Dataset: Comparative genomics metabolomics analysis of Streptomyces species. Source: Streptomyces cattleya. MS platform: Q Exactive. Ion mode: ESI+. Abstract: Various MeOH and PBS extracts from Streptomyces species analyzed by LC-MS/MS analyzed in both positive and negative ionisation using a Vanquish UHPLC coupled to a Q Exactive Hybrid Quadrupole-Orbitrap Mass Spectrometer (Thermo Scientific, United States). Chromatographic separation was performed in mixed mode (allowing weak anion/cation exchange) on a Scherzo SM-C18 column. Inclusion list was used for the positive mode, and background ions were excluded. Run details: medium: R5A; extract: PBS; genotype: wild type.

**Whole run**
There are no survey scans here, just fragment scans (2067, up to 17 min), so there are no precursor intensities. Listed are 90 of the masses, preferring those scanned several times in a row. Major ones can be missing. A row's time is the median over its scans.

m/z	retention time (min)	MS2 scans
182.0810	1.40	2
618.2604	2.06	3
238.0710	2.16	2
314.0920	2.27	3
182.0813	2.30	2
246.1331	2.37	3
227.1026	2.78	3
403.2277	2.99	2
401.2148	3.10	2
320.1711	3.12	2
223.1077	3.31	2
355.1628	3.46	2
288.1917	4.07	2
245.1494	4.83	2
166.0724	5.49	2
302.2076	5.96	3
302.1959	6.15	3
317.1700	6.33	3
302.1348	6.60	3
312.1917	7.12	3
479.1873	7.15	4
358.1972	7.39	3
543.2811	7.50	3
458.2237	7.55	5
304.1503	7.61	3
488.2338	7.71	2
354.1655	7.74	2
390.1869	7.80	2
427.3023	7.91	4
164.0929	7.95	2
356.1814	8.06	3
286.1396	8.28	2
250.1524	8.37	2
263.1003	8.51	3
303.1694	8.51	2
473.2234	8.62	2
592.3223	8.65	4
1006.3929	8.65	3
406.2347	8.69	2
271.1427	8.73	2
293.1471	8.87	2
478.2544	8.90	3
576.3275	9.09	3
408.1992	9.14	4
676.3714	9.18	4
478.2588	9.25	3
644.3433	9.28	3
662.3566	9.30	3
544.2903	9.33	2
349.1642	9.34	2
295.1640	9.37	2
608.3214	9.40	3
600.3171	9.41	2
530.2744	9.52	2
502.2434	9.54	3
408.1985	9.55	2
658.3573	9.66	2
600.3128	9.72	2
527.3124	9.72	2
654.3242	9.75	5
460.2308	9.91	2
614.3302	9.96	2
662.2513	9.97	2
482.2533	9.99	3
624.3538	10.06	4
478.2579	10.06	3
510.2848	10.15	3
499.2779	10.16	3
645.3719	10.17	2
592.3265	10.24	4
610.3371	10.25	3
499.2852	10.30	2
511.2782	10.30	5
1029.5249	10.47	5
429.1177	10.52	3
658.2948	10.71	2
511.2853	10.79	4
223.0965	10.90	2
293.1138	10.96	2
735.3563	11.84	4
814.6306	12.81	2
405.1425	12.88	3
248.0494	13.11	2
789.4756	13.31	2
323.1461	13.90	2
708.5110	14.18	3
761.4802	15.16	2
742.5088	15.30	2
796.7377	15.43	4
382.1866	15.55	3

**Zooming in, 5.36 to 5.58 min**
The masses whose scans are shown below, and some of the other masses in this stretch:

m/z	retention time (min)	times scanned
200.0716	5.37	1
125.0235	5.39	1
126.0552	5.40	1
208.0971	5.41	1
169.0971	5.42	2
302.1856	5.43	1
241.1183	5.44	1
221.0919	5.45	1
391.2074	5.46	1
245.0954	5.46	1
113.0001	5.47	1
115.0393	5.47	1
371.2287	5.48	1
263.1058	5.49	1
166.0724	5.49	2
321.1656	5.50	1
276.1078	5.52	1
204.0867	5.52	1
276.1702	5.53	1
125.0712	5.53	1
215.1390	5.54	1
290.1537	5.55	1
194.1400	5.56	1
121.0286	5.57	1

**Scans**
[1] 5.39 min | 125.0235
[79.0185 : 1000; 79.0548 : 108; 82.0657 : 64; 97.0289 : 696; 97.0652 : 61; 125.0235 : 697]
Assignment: Mass differences fit CO to 97.0289, CH2O2 to 79.0185. Tentative composition C6H5O3+.
Chance of each structure: O=C1C=CC(O)=CC1=O as [M+H]+ (in silico), p=0.08 | 2,5-Furandicarboxaldehyde, O=Cc1ccc(C=O)o1 as [M+H]+, p=0.06 | cis,cis-muconic acid, O=C(O)C=CC=CC(=O)O as [M+H-H2O]+, p=0.05 | 2-(5-oxofuran-2-ylidene)acetaldehyde, O=CC=C1C=CC(=O)O1 as [M+H]+, p=0.03 | none of these, p=0.78

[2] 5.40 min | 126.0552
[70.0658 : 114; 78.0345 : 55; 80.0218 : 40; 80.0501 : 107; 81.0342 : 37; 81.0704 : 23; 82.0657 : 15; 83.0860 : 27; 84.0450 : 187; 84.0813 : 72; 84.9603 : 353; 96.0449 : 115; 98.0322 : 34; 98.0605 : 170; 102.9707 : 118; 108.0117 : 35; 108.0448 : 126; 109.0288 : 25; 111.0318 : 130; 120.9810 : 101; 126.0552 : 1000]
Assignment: Mass differences fit H2O to 108.0448, CO to 98.0605, CH2O to 96.0449, C2H2O to 84.0450. Ion C6H8NO2+, likely [M+H]+ of C6H7NO2; structure open.
Chance of each structure for C6H7NO2 [M+H]+: 1-(3-hydroxy-1H-pyrrol-2-yl)ethanone, CC(=O)c1[nH]ccc1O, p=0.04 | CC(=O)c1cc[nH]c1O (in silico), p=0.04 | 1-(5-hydroxy-1H-pyrrol-2-yl)ethanone, CC(=O)c1ccc(O)[nH]1, p=0.04 | none of these, p=0.88

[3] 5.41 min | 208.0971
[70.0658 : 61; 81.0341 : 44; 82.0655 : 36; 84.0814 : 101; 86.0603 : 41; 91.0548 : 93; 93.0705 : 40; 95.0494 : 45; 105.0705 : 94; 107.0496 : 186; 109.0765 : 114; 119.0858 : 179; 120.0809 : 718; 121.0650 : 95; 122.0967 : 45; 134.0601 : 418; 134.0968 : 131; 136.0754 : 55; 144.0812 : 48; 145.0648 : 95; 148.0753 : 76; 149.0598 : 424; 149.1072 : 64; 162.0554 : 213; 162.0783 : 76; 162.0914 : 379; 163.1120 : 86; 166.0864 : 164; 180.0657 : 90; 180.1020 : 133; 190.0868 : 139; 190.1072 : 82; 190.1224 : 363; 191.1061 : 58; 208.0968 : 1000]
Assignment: Ion C11H14NO3+, likely [M+H]+ of C11H13NO3; structure open.

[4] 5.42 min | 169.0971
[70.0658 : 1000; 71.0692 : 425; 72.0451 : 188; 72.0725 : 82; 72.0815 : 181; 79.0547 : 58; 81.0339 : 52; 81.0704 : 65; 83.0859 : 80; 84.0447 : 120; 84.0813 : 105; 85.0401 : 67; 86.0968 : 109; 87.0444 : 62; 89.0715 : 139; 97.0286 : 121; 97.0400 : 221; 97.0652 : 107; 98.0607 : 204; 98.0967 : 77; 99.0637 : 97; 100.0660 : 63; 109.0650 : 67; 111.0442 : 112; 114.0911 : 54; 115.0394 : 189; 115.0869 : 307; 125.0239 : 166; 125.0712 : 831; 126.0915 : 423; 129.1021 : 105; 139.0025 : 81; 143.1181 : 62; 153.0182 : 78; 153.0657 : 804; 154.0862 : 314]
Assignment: Mass differences fit HNCO to 126.0915. Ion C8H13N2O2+, likely [M+H]+ of C8H12N2O2; structure open.
Chance of each structure for C8H12N2O2 [M+H]+: N-prop-2-enoylpyrrolidine-2-carboxamide, C=CC(=O)NC(=O)C1CCCN1, p=0.09 | Cyclo(-Ala-Pro), CC1N=C(O)C2CCCN2C1=O, p=0.05 | none of these, p=0.86

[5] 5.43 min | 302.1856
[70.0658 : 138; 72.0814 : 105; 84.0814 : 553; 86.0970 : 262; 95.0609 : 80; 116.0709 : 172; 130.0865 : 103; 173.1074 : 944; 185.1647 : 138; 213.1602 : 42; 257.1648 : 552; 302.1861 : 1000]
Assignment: Mass differences fit CH3NO to 257.1648. Fragments with one fitting formula: 173.1074 C11H13N2+, 116.0709 C5H10NO2+, 86.0970 C5H12N+, 84.0814 C5H10N+, 70.0658 C4H8N+. Commonly read as 86.0970 (leucine or isoleucine immonium), 84.0814 (lysine or pipecolate immonium), though other structures fit. Ranked ion formulas (unconfirmed): C17H24N3O2+ 0.11.

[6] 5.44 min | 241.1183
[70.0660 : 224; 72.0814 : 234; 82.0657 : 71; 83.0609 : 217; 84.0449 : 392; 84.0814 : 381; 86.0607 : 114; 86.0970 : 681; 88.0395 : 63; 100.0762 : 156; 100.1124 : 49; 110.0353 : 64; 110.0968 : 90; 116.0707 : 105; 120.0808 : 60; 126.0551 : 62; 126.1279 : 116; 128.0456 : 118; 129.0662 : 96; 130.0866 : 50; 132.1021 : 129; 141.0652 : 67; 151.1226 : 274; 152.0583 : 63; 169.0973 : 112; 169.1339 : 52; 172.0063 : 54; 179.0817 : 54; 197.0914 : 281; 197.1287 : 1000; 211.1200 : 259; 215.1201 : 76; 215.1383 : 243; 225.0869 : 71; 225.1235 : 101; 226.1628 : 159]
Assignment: Mass differences fit CO2 to 197.1287. Tentative composition C11H17N2O4+.

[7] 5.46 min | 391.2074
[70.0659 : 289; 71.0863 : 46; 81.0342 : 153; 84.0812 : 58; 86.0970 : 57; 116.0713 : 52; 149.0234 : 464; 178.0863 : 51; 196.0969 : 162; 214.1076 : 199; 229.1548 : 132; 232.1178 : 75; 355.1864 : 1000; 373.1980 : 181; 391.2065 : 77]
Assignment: Ion C17H31N2O8+, likely [M+H]+ of C17H30N2O8; structure open. Likely class: Carboxylic acids and derivatives.
Chance of each structure for C17H30N2O8 [M+H]+: CC(C)CC(NC(=O)C1CCCN1CC(=O)C(O)C(O)C(O)CO)C(=O)O (in silico), p=0.06 | CCC(C)C(NC(=O)C1CCCN1CC(=O)C(O)C(O)C(O)CO)C(=O)O (in silico), p=0.05 | none of these, p=0.89

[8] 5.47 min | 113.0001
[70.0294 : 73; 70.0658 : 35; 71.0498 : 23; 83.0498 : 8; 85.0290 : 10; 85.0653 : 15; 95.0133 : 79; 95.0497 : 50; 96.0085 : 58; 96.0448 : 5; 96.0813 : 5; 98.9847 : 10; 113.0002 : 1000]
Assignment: Unknown.

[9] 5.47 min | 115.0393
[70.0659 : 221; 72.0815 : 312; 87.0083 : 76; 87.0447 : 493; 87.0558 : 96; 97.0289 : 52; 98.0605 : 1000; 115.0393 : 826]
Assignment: Mass differences fit CO to 87.0447. Fragments with one fitting formula: 97.0289 C5H5O2+, 87.0447 C4H7O2+, 87.0083 C3H3O3+.

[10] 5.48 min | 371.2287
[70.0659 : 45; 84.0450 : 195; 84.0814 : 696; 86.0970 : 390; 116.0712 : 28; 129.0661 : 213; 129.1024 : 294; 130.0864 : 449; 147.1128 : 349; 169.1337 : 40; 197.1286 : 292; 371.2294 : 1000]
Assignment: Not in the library, but it fragments like PyroGlu-Pro-Lys (NCCCCC(NC(=O)C1CCCN1C(=O)C1CCC(=O)N1)C(=O)O) offset by +16.0313 = +CH4. Likely C17H30N4O5, observed as [M+H]+. Treat the relationship as a lead only.

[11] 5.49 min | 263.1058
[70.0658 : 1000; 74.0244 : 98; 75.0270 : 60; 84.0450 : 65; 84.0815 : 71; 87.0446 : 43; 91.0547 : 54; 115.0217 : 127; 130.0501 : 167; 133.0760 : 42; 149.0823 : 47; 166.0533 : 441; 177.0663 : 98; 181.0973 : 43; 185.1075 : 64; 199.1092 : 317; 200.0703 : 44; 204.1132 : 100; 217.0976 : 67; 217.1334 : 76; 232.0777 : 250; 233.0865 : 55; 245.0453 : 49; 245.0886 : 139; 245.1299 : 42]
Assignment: Fragments with one fitting formula: 130.0501 C5H8NO3+, 84.0815 C5H10N+, 84.0450 C4H6NO+, 74.0244 C2H4NO2+, 70.0658 C4H8N+. Commonly read as 70.0658 (proline immonium), though other structures fit.

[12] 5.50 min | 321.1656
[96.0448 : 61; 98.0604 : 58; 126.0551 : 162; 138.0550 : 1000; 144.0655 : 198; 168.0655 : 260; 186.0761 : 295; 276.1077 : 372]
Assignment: Composition C13H25N2O7+; not identified further. Likely class: Organooxygen compounds.

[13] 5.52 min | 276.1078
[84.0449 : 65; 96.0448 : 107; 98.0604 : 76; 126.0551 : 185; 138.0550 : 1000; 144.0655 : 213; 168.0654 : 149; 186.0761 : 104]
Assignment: Composition C11H18NO7+; not identified further. Likely class: Organooxygen compounds.

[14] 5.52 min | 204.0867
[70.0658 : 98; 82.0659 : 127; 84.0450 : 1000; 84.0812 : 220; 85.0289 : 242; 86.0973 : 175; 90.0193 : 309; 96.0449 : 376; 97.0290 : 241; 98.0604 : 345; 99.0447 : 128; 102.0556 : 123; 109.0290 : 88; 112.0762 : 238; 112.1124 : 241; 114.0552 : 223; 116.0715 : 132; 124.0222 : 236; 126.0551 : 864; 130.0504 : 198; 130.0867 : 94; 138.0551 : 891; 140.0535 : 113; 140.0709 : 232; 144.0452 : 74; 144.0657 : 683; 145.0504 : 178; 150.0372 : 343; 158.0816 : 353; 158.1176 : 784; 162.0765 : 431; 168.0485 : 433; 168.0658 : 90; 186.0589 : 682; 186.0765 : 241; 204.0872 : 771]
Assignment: Composition C8H14NO5+; not identified further.

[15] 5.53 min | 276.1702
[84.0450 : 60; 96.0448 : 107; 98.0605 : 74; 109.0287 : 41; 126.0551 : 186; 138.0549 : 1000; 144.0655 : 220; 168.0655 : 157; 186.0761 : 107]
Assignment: Tentative composition C15H22N3O2+. A better scan would help confirm this.
Chance of each structure for C15H21N3O2 [M+H]+: 3-(4-aminobutyl)-6-benzylpiperazine-2,5-dione, NCCCCC1NC(=O)C(Cc2ccccc2)NC1=O, p=0.22 | none of these, p=0.78

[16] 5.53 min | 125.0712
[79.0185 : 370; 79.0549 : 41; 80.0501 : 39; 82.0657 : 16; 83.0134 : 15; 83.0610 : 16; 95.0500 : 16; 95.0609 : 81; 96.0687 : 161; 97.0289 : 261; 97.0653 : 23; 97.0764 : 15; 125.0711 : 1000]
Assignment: Composition C6H9N2O+; not identified further.
Chance of each structure for C6H8N2O [M+H]+: Cn1cnc(CC=O)c1, p=0.12 | none of these, p=0.88

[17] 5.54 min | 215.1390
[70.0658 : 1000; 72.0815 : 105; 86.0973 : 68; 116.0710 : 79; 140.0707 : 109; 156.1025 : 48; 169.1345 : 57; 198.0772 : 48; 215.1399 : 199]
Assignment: Level 3: C10H18N2O3 | [M+H]+ | H-Pro-Val-OH or isomer | CC(C)C(NC(=O)C1CCCN1)C(=O)O. Class: Organic acids and derivatives > Carboxylic acids and derivatives.

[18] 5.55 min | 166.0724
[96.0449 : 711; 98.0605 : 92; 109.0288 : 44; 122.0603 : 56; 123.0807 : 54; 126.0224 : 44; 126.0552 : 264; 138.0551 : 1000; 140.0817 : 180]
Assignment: Tentative composition C6H8N5O+. A better scan would help confirm this.

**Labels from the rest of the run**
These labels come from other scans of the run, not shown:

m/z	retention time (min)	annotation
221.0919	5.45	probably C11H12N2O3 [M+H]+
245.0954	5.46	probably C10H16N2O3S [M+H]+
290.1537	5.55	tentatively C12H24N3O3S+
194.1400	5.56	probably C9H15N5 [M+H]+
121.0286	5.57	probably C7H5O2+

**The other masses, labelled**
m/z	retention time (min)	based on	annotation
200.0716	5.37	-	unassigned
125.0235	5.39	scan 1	tentatively C6H5O3+
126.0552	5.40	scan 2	probably C6H7NO2 [M+H]+
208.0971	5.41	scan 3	probably C11H13NO3 [M+H]+
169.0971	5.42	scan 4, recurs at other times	probably C8H12N2O2 [M+H]+ (perhaps background, or a peak's tail)
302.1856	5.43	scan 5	unassigned
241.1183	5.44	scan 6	tentatively C11H17N2O4+
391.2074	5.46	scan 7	probably C17H30N2O8 [M+H]+
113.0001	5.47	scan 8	unassigned
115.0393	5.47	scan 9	unassigned
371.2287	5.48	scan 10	probably C17H30N4O5 [M+H]+
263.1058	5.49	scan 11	unassigned
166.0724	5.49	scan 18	tentatively C6H8N5O+
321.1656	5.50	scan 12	C13H25N2O7+
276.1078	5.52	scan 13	C11H18NO7+
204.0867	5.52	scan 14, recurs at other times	C8H14NO5+ (perhaps background, or a peak's tail)
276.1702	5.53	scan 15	tentatively C15H22N3O2+
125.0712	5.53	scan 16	C6H9N2O+
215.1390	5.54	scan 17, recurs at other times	tentatively H-Pro-Val-OH or an isomer, C10H18N2O3 [M+H]+ (perhaps background, or a peak's tail)